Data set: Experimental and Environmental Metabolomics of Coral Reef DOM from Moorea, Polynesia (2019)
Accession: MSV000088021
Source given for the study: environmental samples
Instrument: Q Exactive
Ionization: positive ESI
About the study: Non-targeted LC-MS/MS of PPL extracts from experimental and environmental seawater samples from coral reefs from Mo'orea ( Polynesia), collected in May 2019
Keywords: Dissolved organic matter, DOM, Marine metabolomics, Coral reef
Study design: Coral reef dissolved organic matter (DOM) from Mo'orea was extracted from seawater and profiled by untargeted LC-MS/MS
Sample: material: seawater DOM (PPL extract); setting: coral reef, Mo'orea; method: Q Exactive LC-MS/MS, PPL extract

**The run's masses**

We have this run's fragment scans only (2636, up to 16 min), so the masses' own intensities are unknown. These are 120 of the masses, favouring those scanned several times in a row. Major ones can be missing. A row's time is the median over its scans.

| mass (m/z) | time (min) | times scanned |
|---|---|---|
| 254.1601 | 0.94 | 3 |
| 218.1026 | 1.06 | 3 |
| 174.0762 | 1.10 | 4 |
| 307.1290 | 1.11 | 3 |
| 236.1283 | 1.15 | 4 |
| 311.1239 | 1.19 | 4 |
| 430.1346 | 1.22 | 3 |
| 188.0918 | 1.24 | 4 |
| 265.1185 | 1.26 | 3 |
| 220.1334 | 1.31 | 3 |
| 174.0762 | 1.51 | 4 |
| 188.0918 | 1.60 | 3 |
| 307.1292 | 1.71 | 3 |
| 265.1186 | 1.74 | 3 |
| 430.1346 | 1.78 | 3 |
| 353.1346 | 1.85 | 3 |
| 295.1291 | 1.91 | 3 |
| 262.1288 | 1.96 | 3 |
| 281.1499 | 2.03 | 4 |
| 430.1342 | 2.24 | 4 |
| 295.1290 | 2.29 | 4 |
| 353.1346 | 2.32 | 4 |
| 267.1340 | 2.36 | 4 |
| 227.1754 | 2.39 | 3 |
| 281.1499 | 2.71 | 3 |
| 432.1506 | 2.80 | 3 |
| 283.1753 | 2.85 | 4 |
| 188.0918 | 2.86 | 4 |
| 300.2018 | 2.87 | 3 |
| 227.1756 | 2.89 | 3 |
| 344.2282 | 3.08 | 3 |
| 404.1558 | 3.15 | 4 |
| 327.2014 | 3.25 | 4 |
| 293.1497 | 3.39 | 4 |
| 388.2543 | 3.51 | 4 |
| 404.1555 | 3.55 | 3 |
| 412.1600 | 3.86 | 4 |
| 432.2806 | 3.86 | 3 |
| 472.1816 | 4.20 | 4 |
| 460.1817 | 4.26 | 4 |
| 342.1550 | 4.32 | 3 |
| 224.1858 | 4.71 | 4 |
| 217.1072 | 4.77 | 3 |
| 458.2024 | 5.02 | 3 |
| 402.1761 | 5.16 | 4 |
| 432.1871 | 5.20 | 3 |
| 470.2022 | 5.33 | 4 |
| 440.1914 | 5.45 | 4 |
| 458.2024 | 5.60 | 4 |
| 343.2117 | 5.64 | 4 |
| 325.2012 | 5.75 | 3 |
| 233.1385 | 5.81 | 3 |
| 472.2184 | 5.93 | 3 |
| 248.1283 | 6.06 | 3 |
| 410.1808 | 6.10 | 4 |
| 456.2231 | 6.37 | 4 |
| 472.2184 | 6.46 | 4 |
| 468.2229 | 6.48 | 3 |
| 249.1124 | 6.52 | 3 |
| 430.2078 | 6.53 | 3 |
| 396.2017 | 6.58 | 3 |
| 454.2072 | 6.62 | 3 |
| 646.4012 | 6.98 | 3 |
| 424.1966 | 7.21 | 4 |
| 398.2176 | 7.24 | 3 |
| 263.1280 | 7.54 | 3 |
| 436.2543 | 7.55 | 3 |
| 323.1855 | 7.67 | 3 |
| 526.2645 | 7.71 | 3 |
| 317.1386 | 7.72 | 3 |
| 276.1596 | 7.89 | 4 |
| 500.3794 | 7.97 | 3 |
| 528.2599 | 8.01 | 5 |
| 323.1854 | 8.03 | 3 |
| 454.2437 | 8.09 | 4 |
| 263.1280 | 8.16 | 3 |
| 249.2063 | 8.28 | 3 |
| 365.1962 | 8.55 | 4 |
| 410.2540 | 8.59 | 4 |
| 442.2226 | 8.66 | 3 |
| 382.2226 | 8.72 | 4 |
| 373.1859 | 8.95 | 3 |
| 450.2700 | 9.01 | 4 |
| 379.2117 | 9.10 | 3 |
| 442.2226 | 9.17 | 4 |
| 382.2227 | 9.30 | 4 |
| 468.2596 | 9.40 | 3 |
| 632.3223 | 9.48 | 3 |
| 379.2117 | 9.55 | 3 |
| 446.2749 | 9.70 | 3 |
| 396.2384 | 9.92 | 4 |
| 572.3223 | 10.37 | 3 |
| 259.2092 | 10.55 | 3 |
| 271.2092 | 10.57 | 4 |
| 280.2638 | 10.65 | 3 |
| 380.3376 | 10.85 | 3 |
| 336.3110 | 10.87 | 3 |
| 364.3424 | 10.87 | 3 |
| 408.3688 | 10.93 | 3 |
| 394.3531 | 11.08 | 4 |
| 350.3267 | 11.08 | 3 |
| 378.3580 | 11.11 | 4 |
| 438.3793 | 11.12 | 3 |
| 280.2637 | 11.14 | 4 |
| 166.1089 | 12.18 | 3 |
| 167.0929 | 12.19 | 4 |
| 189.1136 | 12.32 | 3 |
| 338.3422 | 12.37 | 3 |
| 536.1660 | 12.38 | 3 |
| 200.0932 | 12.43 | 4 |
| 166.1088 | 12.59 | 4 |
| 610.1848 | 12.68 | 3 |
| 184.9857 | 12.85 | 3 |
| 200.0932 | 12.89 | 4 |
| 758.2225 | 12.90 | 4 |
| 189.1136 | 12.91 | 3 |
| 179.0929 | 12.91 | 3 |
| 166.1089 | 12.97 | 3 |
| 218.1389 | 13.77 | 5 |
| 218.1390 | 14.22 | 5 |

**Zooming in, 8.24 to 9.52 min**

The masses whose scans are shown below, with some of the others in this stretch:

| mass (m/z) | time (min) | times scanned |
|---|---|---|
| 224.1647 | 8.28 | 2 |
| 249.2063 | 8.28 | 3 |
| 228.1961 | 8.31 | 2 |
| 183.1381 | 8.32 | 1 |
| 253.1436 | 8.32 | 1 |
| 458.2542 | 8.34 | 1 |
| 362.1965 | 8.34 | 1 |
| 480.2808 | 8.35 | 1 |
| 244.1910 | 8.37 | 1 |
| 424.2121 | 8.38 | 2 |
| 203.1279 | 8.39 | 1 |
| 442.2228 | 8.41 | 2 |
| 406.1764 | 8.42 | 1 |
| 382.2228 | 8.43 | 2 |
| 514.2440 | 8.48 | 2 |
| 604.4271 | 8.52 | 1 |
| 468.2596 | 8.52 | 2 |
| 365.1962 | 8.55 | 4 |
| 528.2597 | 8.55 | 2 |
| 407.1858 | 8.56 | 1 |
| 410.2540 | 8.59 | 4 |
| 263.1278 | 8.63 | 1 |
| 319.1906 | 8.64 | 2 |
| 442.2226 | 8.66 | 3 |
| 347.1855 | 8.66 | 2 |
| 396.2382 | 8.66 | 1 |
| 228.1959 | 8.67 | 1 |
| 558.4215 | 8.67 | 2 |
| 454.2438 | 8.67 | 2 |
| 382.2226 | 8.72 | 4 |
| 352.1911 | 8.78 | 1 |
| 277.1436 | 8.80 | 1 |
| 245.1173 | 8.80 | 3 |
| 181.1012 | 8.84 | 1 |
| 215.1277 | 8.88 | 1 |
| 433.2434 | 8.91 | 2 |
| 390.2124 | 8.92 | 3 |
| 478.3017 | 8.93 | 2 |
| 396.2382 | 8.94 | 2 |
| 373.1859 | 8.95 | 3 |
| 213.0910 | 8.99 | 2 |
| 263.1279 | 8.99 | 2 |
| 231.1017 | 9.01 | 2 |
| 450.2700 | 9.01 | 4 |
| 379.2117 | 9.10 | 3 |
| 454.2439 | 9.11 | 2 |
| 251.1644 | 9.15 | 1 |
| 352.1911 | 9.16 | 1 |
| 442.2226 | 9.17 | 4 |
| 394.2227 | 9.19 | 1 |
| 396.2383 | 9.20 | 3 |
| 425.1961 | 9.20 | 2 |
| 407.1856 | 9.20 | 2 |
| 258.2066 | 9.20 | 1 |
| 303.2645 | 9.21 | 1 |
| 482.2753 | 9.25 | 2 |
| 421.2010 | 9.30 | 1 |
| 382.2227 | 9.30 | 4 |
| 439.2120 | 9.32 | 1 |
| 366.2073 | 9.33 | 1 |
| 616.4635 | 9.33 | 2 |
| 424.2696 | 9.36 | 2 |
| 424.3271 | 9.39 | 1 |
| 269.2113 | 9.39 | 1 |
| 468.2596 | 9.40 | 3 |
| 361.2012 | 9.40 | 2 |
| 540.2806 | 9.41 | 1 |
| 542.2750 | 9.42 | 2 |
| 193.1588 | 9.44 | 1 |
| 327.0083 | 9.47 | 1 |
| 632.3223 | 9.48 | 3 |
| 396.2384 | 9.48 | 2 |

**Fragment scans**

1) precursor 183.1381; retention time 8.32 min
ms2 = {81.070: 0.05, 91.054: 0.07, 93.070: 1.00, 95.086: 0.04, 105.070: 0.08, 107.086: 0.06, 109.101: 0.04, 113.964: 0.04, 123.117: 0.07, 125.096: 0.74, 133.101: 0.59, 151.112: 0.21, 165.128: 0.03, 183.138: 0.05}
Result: The ion is C11H19O2+.
Fragment ions:
  m/z 81.070 C6H9+ loss of C5H10O2
  m/z 91.054 C7H7+
  m/z 93.070 C7H9+ loss of C4H10O2
  m/z 95.086 C7H11+ loss of C4H8O2
  m/z 105.070 C8H9+
  m/z 107.086 C8H11+ loss of C3H8O2
  m/z 123.117 C9H15+ loss of C2H4O2
  m/z 125.096 C8H13O+ loss of C3H6O
  m/z 133.101 C10H13+
  m/z 151.112 C10H15O+ loss of CH4O
  m/z 183.138 C11H19O2+ (precursor)

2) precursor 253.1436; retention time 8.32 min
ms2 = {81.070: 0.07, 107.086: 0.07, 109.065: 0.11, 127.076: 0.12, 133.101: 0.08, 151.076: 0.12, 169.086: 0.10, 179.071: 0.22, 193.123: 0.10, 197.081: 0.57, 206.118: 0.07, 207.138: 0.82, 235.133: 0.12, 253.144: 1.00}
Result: C14H21O4+; most likely C14H20O4 as [M+H]+. No structure assigned.
Fragment ions:
  m/z 81.070 C6H9+ loss of C8H12O4
  m/z 107.086 C8H11+ loss of C6H10O4
  m/z 109.065 C7H9O+ loss of C7H12O3
  m/z 127.076 C7H11O2+ loss of C7H10O2
  m/z 133.101 C10H13+ loss of C4H8O4
  m/z 151.076 C9H11O2+ loss of C5H10O2
  m/z 169.086 C9H13O3+ loss of C5H8O
  m/z 179.071 C10H11O3+ loss of C4H10O
  m/z 193.123 C12H17O2+ loss of C2H4O2
  m/z 197.081 C10H13O4+ loss of C4H8
  m/z 207.138 C13H19O2+ loss of CH2O2
  m/z 235.133 C14H19O3+ loss of H2O
  m/z 253.144 C14H21O4+ (precursor)

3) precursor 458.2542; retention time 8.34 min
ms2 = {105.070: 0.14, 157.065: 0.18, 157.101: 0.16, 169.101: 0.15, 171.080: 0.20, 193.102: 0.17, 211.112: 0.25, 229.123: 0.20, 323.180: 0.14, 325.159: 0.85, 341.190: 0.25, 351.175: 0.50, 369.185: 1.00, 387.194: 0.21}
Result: C26H36NO6+; most likely C26H32O6 as [M+NH4]+. No structure assigned.
Fragment ions:
  m/z 105.070 C8H9+
  m/z 157.065 C11H9O+
  m/z 157.101 C12H13+
  m/z 169.101 C13H13+
  m/z 171.080 C12H11O+
  m/z 193.102 C15H13+
  m/z 211.112 C15H15O+
  m/z 229.123 C15H17O2+
  m/z 323.180 C25H23+
  m/z 325.159 C24H21O+
  m/z 341.190 C25H25O+
  m/z 369.185 C26H25O2+

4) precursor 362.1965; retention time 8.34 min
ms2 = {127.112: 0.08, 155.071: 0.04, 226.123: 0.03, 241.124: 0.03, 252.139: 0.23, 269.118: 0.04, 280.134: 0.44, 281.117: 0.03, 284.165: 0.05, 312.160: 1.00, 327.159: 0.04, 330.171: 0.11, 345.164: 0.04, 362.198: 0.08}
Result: C20H28NO5+; most likely C20H27NO5 as [M+H]+. No structure assigned.
Fragment ions:
  m/z 127.112 C8H15O+
  m/z 155.071 C8H11O3+
  m/z 252.139 C17H18NO+
  m/z 280.134 C18H18NO2+
  m/z 284.165 C18H22NO2+ loss of C2H6O3
  m/z 312.160 C19H22NO3+
  m/z 330.171 C19H24NO4+ loss of CH4O
  m/z 362.198 C20H28NO5+ (precursor)

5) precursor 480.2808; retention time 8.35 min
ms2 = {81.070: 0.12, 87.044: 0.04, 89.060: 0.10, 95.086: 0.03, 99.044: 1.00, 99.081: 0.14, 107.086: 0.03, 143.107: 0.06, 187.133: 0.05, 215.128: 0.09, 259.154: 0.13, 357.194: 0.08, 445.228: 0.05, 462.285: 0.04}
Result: C22H42NO10+; most likely C22H38O10 as [M+NH4]+. No structure assigned.
Fragment ions:
  m/z 81.070 C6H9+
  m/z 87.044 C4H7O2+
  m/z 89.060 C4H9O2+
  m/z 99.044 C5H7O2+
  m/z 99.081 C6H11O+
  m/z 143.107 C8H15O2+
  m/z 187.133 C10H19O3+
  m/z 215.128 C11H19O4+
  m/z 259.154 C13H23O5+

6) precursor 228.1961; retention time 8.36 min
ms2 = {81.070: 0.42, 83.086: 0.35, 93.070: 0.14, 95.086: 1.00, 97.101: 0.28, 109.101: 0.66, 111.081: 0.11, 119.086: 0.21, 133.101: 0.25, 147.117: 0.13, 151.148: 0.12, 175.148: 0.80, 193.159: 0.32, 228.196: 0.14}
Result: The ion is C13H26NO2+. Class: Fatty Acyls.
Fragment ions:
  m/z 81.070 C6H9+ loss of C7H17NO2
  m/z 83.086 C6H11+ loss of C7H15NO2
  m/z 93.070 C7H9+
  m/z 95.086 C7H11+ loss of C6H15NO2
  m/z 97.101 C7H13+ loss of C6H13NO2
  m/z 109.101 C8H13+ loss of C5H13NO2
  m/z 111.081 C7H11O+ loss of C6H15NO
  m/z 119.086 C9H11+
  m/z 133.101 C10H13+
  m/z 147.117 C11H15+
  m/z 151.148 C11H19+ loss of C2H7NO2
  m/z 175.148 C13H19+ loss of 2 H2O + NH3
  m/z 193.159 C13H21O+ loss of H2O + NH3
  m/z 228.196 C13H26NO2+ (precursor)

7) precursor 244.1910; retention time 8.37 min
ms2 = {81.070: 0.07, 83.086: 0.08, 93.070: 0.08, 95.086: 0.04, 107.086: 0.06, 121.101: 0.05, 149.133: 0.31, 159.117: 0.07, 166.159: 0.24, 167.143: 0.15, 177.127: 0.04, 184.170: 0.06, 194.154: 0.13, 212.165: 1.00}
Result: C13H26NO3+; most likely C13H25NO3 as [M+H]+. No structure assigned.
Fragment ions:
  m/z 81.070 C6H9+ loss of C7H17NO3
  m/z 83.086 C6H11+ loss of C7H15NO3
  m/z 93.070 C7H9+
  m/z 95.086 C7H11+ loss of C6H15NO3
  m/z 107.086 C8H11+
  m/z 121.101 C9H13+
  m/z 149.133 C11H17+
  m/z 159.117 C12H15+
  m/z 166.159 C11H20N+ loss of C2H6O3
  m/z 167.143 C11H19O+ loss of C2H7NO2
  m/z 177.127 C12H17O+
  m/z 184.170 C11H22NO+ loss of C2H4O2
  m/z 194.154 C12H20NO+
  m/z 212.165 C12H22NO2+ loss of CH4O

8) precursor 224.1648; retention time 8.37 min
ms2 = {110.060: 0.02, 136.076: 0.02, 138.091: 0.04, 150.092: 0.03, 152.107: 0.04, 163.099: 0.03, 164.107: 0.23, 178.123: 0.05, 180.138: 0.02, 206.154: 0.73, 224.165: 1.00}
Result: C13H22NO2+; most likely C13H21NO2 as [M+H]+. No structure assigned.
Fragment ions:
  m/z 138.091 C8H12NO+ loss of C5H10O
  m/z 152.107 C9H14NO+ loss of C4H8O
  m/z 164.107 C10H14NO+ loss of C3H8O
  m/z 178.123 C11H16NO+ loss of C2H6O
  m/z 206.154 C13H20NO+ loss of H2O
  m/z 224.165 C13H22NO2+ (precursor)

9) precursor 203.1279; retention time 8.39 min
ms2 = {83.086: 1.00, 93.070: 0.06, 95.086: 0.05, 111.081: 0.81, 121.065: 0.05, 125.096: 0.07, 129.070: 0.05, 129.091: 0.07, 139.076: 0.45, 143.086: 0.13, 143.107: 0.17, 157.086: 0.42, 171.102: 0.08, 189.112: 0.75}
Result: C10H19O4+; most likely C10H18O4 as [M+H]+. No structure assigned. Class: Fatty Acyls.
Ranked candidates for C10H18O4 [M+H]+:
  8-ethoxy-8-oxooctanoic acid, CCOC(=O)CCCCCCC(=O)O: 0.18
  Dimethyl suberate, COC(=O)CCCCCCC(=O)OC: 0.13
  Sebacic acid, O=C(O)CCCCCCCCC(=O)O: 0.09
  COC(=O)CCCCCCCC(=O)O: 0.08
  something else: 0.52
Fragment ions:
  m/z 83.086 C6H11+ loss of C4H8O4
  m/z 93.070 C7H9+
  m/z 95.086 C7H11+ loss of C3H8O4
  m/z 111.081 C7H11O+ loss of C3H8O3
  m/z 121.065 C8H9O+
  m/z 125.096 C8H13O+ loss of C2H6O3
  m/z 129.091 C7H13O2+ loss of C3H6O2
  m/z 139.076 C8H11O2+
  m/z 143.107 C8H15O2+ loss of C2H4O2
  m/z 157.086 C8H13O3+ loss of C2H6O
  m/z 171.102 C9H15O3+ loss of CH4O
  m/z 189.112 C9H17O4+ loss of CH2

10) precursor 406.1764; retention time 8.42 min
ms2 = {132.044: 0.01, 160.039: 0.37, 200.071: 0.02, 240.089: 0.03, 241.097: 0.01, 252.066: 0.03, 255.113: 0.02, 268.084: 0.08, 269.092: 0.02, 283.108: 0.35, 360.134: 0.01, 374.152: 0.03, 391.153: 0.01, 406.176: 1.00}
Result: C23H24N3O4+; most likely C23H23N3O4 as [M+H]+. No structure assigned.
Fragment ions:
  m/z 160.039 C9H6NO2+
  m/z 200.071 C12H10NO2+
  m/z 252.066 C15H10NO3+ loss of C8H14N2O
  m/z 255.113 C15H15N2O2+ loss of C8H9NO2
  m/z 268.084 C15H12N2O3+•
  m/z 269.092 C15H13N2O3+ loss of C8H11NO
  m/z 283.108 C16H15N2O3+ loss of C7H9NO
  m/z 406.176 C23H24N3O4+ (precursor)

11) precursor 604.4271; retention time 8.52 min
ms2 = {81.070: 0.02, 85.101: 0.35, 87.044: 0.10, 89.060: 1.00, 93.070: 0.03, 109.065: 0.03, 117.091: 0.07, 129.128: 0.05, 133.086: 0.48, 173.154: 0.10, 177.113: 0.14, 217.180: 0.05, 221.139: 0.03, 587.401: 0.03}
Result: C28H62NO12+; most likely C28H58O12 as [M+NH4]+. No structure assigned. Class: Organooxygen compounds.
Ranked candidates for C28H58O12 [M+NH4]+:
  CCCCCCOCCOCCOCCOCCOCCOCCOCCOCCOCCOCCOCCO: 0.49
  CCC(C)CCOCCOCCOCCOCCOCCOCCOCCOCCOCCOCCOCCO (in silico): 0.04
  something else: 0.47
Fragment ions:
  m/z 85.101 C6H13+
  m/z 87.044 C4H7O2+
  m/z 89.060 C4H9O2+
  m/z 117.091 C6H13O2+
  m/z 129.128 C8H17O+
  m/z 133.086 C6H13O3+
  m/z 173.154 C10H21O2+
  m/z 177.113 C8H17O4+
  m/z 217.180 C12H25O3+

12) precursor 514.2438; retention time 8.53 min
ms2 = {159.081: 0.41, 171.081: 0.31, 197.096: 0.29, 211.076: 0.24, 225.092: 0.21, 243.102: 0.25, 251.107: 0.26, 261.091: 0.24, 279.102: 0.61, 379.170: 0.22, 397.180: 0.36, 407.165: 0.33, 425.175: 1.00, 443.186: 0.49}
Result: C28H36NO8+; most likely C28H32O8 as [M+NH4]+. No structure assigned.
Fragment ions:
  m/z 159.081 C11H11O+
  m/z 171.081 C12H11O+
  m/z 197.096 C14H13O+
  m/z 211.076 C14H11O2+
  m/z 225.092 C15H13O2+
  m/z 243.102 C15H15O3+
  m/z 251.107 C17H15O2+
  m/z 261.091 C18H13O2+
  m/z 279.102 C18H15O3+
  m/z 379.170 C27H23O2+
  m/z 397.180 C27H25O3+
  m/z 425.175 C28H25O4+
  m/z 443.186 C28H27O5+

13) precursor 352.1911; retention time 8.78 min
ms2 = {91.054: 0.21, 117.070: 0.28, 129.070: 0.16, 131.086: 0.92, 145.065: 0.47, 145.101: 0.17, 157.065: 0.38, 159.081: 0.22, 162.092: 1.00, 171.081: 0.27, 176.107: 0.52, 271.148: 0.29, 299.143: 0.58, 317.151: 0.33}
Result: The ion is C22H26NO3+.
Fragment ions:
  m/z 91.054 C7H7+
  m/z 117.070 C9H9+
  m/z 129.070 C10H9+
  m/z 131.086 C10H11+
  m/z 145.065 C10H9O+
  m/z 145.101 C11H13+
  m/z 157.065 C11H9O+ loss of C11H17NO2
  m/z 159.081 C11H11O+ loss of C11H15NO2
  m/z 162.092 C10H12NO+ loss of C12H14O2
  m/z 171.081 C12H11O+ loss of C10H15NO2
  m/z 176.107 C11H14NO+ loss of C11H12O2
  m/z 271.148 C21H19+
  m/z 299.143 C22H19O+ loss of 2 H2O + NH3

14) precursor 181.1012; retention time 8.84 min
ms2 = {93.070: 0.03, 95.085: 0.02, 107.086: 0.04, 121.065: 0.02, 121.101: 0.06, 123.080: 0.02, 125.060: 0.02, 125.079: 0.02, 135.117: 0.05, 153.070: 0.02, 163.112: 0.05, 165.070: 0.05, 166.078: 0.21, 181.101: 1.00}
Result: The ion is C14H13+.
Fragment ions:
  m/z 93.070 C7H9+ loss of C7H4
  m/z 153.070 C12H9+ loss of C2H4
  m/z 165.070 C13H9+ loss of CH4
  m/z 166.078 C13H10+•
  m/z 181.101 C14H13+ (precursor)

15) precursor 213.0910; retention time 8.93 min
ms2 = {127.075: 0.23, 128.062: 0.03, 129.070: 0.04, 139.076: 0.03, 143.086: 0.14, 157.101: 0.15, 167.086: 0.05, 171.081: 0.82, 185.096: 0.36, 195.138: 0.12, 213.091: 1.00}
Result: The ion is C14H13O2+.
Fragment ions:
  m/z 129.070 C10H9+ loss of C4H4O2
  m/z 143.086 C11H11+ loss of C3H2O2
  m/z 157.101 C12H13+ loss of C2O2
  m/z 167.086 C13H11+ loss of CH2O2
  m/z 171.081 C12H11O+ loss of C2H2O
  m/z 185.096 C13H13O+ loss of CO
  m/z 213.091 C14H13O2+ (precursor)

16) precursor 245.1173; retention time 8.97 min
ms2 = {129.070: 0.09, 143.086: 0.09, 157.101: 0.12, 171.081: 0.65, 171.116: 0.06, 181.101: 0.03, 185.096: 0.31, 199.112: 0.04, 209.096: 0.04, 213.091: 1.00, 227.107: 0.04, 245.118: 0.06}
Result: The ion is C15H17O3+.
Fragment ions:
  m/z 129.070 C10H9+ loss of C5H8O3
  m/z 143.086 C11H11+ loss of C4H6O3
  m/z 157.101 C12H13+ loss of C3H4O3
  m/z 171.081 C12H11O+ loss of C3H6O2
  m/z 171.116 C13H15+ loss of C2H2O3
  m/z 185.096 C13H13O+ loss of C2H4O2
  m/z 213.091 C14H13O2+ loss of CH4O
  m/z 245.118 C15H17O3+ (precursor)

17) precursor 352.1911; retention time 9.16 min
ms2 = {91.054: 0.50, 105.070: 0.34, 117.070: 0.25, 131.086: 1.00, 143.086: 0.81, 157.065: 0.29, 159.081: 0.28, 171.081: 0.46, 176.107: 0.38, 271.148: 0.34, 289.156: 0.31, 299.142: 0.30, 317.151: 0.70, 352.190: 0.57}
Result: The ion is C22H26NO3+.
Fragment ions:
  m/z 91.054 C7H7+
  m/z 105.070 C8H9+
  m/z 117.070 C9H9+
  m/z 131.086 C10H11+
  m/z 143.086 C11H11+
  m/z 157.065 C11H9O+ loss of C11H17NO2
  m/z 159.081 C11H11O+ loss of C11H15NO2
  m/z 171.081 C12H11O+ loss of C10H15NO2
  m/z 176.107 C11H14NO+ loss of C11H12O2
  m/z 271.148 C21H19+
  m/z 352.190 C22H26NO3+ (precursor)

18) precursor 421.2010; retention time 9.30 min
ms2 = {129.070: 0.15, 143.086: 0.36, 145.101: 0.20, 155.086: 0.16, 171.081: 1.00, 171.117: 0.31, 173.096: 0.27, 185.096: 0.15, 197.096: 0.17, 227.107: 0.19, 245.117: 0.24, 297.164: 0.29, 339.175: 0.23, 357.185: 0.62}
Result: The ion is C26H29O5+.
Fragment ions:
  m/z 129.070 C10H9+
  m/z 143.086 C11H11+
  m/z 145.101 C11H13+
  m/z 155.086 C12H11+
  m/z 171.081 C12H11O+
  m/z 171.117 C13H15+
  m/z 173.096 C12H13O+
  m/z 185.096 C13H13O+
  m/z 197.096 C14H13O+
  m/z 227.107 C15H15O2+ loss of C11H14O3
  m/z 245.117 C15H17O3+ loss of C11H12O2
  m/z 297.164 C23H21+ loss of C3H8O5
  m/z 339.175 C25H23O+
  m/z 357.185 C25H25O2+ loss of CH2O2 + H2O

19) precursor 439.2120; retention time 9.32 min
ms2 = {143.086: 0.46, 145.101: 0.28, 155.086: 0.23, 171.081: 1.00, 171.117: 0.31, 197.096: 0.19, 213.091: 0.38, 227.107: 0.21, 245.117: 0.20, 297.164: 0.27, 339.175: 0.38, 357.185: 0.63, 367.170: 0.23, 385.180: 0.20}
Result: C26H31O6+; most likely C26H30O6 as [M+H]+. No structure assigned.
Fragment ions:
  m/z 143.086 C11H11+
  m/z 145.101 C11H13+
  m/z 155.086 C12H11+
  m/z 171.081 C12H11O+
  m/z 171.117 C13H15+
  m/z 197.096 C14H13O+
  m/z 213.091 C14H13O2+
  m/z 227.107 C15H15O2+
  m/z 245.117 C15H17O3+ loss of C11H14O3
  m/z 297.164 C23H21+
  m/z 339.175 C25H23O+
  m/z 357.185 C25H25O2+
  m/z 367.170 C26H23O2+
  m/z 385.180 C26H25O3+ loss of 3 H2O

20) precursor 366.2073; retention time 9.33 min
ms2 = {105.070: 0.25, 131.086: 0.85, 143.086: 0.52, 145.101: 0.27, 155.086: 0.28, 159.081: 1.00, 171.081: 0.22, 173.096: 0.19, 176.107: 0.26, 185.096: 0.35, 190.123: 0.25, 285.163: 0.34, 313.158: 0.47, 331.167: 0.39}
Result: Likely calcium adduct ion: CaC17H32N3O3+.

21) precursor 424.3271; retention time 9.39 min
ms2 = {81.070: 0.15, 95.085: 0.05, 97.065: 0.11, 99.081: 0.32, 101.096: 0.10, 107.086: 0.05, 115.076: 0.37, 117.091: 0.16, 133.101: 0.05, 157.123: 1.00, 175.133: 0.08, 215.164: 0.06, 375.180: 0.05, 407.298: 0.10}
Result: [M+NH4]+ of C21H42O7; a weak lead is C=CCOCC(C)OCC(C)OCC(C)OCC(C)OCC(C)OCC(C)O or something close to it.
Ranked candidates for C21H42O7 [M+NH4]+:
  C=CCOCC(C)OCC(C)OCC(C)OCC(C)OCC(C)OCC(C)O: 0.41
  something else: 0.59
Fragment ions:
  m/z 81.070 C6H9+
  m/z 95.085 C7H11+
  m/z 97.065 C6H9O+
  m/z 99.081 C6H11O+
  m/z 101.096 C6H13O+
  m/z 107.086 C8H11+
  m/z 115.076 C6H11O2+
  m/z 117.091 C6H13O2+
  m/z 133.101 C10H13+
  m/z 157.123 C9H17O2+
  m/z 175.133 C9H19O3+
  m/z 215.164 C12H23O3+

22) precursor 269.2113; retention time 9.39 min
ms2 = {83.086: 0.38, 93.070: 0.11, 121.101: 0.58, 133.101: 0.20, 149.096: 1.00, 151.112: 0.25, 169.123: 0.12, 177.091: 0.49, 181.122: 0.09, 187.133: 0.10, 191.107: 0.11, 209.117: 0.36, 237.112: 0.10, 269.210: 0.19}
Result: The ion is C16H29O3+. A better scan would help confirm this. Much of the strong signal is not assigned to this ion.

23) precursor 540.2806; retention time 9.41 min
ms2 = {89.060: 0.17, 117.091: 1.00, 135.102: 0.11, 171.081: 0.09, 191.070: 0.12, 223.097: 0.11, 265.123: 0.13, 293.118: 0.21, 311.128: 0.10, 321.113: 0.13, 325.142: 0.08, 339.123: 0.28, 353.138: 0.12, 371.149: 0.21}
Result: Best ion formula, uncertain: C27H42NO10+.
Fragment ions:
  m/z 89.060 C4H9O2+
  m/z 117.091 C6H13O2+
  m/z 135.102 C6H15O3+
  m/z 171.081 C12H11O+
  m/z 191.070 C11H11O3+
  m/z 223.097 C12H15O4+
  m/z 265.123 C18H17O2+
  m/z 293.118 C19H17O3+

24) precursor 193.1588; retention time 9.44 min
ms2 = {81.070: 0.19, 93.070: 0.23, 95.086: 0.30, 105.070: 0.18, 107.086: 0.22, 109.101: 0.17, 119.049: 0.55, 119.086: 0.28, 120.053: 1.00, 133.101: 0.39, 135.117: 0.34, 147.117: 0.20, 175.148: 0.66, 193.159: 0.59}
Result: The ion is C13H21O+. Possibly formed in the source.
Fragment ions:
  m/z 81.070 C6H9+ loss of C7H12O
  m/z 93.070 C7H9+ loss of C6H12O
  m/z 95.086 C7H11+ loss of C6H10O
  m/z 105.070 C8H9+ loss of C5H12O
  m/z 107.086 C8H11+ loss of C5H10O
  m/z 109.101 C8H13+ loss of C5H8O
  m/z 119.086 C9H11+ loss of C4H10O
  m/z 133.101 C10H13+ loss of C3H8O
  m/z 135.117 C10H15+ loss of C3H6O
  m/z 147.117 C11H15+ loss of C2H6O
  m/z 175.148 C13H19+ loss of H2O
  m/z 193.159 C13H21O+ (precursor)

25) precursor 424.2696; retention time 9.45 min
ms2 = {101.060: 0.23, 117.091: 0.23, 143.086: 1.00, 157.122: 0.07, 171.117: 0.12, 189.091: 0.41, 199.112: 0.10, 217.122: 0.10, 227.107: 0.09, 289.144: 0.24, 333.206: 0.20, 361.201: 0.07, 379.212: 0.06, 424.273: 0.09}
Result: C23H38NO6+; most likely C23H34O6 as [M+NH4]+. No structure assigned.
Fragment ions:
  m/z 101.060 C5H9O2+
  m/z 117.091 C6H13O2+
  m/z 143.086 C11H11+
  m/z 157.122 C9H17O2+
  m/z 171.117 C13H15+
  m/z 189.091 C12H13O2+
  m/z 199.112 C14H15O+
  m/z 217.122 C14H17O2+
  m/z 227.107 C15H15O2+
  m/z 333.206 C20H29O4+ loss of C3H9NO2
  m/z 361.201 C21H29O5+
  m/z 379.212 C21H31O6+ loss of C2H7N
  m/z 424.273 C23H38NO6+ (precursor)

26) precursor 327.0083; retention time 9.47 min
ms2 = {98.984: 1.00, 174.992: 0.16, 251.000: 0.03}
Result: Best ion formula, uncertain: C9H19Cl3O4P+.
Ranked candidates for C9H18Cl3O4P [M+H]+:
  Tris(2-chloropropyl) phosphate, CC(Cl)COP(=O)(OCC(C)Cl)OCC(C)Cl: 0.39
  Tris(1-chloro-2-propyl)phosphate, CC(CCl)OP(=O)(OC(C)CCl)OC(C)CCl: 0.17
  bis(1-chloropropan-2-yl) 2-chloropropyl phosphate, CC(Cl)COP(=O)(OC(C)CCl)OC(C)CCl: 0.06
  1-chloropropan-2-yl bis(2-chloropropyl) phosphate, CC(Cl)COP(=O)(OCC(C)Cl)OC(C)CCl: 0.04
  Tris(3-chloropropyl) phosphate, O=P(OCCCCl)(OCCCCl)OCCCCl: 0.04
  something else: 0.30

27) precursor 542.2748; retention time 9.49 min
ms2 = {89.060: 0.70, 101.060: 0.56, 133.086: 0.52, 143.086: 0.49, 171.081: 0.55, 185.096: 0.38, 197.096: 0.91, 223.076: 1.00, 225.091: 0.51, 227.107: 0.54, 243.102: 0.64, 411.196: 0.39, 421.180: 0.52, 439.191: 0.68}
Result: C30H40NO8+; most likely C30H36O8 as [M+NH4]+. No structure assigned.
Fragment ions:
  m/z 101.060 C5H9O2+
  m/z 143.086 C11H11+
  m/z 171.081 C12H11O+
  m/z 185.096 C13H13O+
  m/z 197.096 C14H13O+
  m/z 223.076 C15H11O2+
  m/z 225.091 C15H13O2+
  m/z 227.107 C15H15O2+
  m/z 243.102 C15H15O3+
  m/z 411.196 C28H27O3+
  m/z 439.191 C29H27O4+

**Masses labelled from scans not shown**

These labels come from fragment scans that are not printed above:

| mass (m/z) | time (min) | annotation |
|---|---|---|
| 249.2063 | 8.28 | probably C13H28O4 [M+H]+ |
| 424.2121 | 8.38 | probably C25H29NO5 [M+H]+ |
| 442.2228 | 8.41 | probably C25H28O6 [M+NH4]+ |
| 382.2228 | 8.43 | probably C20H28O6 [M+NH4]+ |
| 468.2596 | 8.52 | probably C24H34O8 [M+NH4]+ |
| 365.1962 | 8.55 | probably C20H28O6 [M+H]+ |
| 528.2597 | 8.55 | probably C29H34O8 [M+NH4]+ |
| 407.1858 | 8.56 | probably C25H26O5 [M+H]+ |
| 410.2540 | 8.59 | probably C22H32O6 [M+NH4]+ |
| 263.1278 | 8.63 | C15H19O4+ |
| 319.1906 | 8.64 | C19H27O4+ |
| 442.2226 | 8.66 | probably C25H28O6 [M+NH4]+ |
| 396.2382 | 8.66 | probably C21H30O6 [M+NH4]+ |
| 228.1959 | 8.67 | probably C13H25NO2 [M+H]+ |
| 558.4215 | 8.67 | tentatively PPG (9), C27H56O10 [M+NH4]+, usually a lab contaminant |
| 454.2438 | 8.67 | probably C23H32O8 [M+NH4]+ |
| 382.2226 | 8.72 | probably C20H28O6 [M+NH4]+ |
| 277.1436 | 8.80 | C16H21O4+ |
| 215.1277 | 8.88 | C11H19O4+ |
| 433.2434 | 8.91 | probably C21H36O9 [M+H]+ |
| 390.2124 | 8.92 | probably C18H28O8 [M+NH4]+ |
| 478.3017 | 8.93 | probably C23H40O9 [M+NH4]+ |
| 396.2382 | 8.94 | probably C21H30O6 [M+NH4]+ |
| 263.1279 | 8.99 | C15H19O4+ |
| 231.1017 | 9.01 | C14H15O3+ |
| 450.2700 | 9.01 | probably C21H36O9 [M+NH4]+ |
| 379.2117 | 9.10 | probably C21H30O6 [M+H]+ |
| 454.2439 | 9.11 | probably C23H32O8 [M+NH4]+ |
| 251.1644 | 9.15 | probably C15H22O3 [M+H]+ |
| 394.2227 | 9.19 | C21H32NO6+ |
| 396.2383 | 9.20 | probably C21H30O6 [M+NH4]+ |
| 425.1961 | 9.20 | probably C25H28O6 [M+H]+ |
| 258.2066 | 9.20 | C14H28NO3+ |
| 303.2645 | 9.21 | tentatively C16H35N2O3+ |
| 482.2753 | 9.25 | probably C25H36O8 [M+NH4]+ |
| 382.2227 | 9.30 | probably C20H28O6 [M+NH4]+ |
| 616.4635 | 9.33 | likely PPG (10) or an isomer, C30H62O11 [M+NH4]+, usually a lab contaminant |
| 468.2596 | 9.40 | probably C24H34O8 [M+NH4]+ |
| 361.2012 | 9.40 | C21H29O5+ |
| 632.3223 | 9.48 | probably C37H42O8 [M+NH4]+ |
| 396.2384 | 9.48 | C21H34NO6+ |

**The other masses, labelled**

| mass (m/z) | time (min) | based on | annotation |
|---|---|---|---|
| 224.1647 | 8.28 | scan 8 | probably C13H21NO2 [M+H]+ |
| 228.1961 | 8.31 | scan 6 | C13H26NO2+ |
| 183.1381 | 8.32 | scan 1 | C11H19O2+ |
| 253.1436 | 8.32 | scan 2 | probably C14H20O4 [M+H]+ |
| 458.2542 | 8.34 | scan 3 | probably C26H32O6 [M+NH4]+ |
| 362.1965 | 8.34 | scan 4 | probably C20H27NO5 [M+H]+ |
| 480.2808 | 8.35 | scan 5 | probably C22H38O10 [M+NH4]+ |
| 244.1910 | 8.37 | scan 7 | probably C13H25NO3 [M+H]+ |
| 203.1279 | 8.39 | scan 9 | probably C10H18O4 [M+H]+ |
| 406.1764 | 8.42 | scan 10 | probably C23H23N3O4 [M+H]+ |
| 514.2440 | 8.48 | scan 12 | probably C28H32O8 [M+NH4]+ |
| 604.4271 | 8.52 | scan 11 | probably C28H58O12 [M+NH4]+ |
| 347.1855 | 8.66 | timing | probably [M+H-H2O]+ of the molecule that gives 382.2226 (C20H28O6) |
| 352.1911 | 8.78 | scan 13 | C22H26NO3+ |
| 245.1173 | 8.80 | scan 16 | C15H17O3+ |
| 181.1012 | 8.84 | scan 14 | C14H13+ |
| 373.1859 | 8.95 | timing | probably [M+H]+ of the molecule that gives 390.2124 (C18H28O8) |
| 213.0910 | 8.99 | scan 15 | C14H13O2+ |
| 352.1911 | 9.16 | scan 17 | C22H26NO3+ |
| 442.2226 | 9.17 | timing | probably [M+NH4]+ of the molecule that gives 425.1961 (C25H28O6) |
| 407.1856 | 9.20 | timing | probably [M+H-H2O]+ of the molecule that gives 425.1961 (C25H28O6) |
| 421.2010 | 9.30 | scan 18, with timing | probably [M+H-H2O]+ of the molecule that gives 439.2120 (C26H30O6) |
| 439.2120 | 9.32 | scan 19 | probably C26H30O6 [M+H]+ |
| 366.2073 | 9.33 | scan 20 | probably a calcium adduct ion |
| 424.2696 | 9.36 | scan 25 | probably C23H34O6 [M+NH4]+ |
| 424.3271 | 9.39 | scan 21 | tentatively C=CCOCC(C)OCC(C)OCC(C)OCC(C)OCC(C)OCC(C)O or an isomer, C21H42O7 [M+NH4]+, usually a lab contaminant |
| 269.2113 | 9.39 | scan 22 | probably C16H29O3+ (the spectrum may be mixed) |
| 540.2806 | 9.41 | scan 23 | tentatively C27H42NO10+ |
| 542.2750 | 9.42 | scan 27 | probably C30H36O8 [M+NH4]+ |
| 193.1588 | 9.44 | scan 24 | C13H21O+ |
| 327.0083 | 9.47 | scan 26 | tentatively C9H19Cl3O4P+ |

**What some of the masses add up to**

- At 8.72 min, 2 masses probably come from one molecule, C20H28O6: 382.2226 [M+NH4]+ and 347.1855 [M+H-H2O]+.
- At 8.92 min, 2 masses probably come from one molecule, C18H28O8: 390.2124 [M+NH4]+ and 373.1859 [M+H]+.
- At 9.20 min, 3 masses probably come from one molecule, C25H28O6: 425.1961 [M+H]+, 442.2226 [M+NH4]+ and 407.1856 [M+H-H2O]+.
- At 9.32 min, 2 masses probably come from one molecule, C26H30O6: 439.2120 [M+H]+ and 421.2010 [M+H-H2O]+.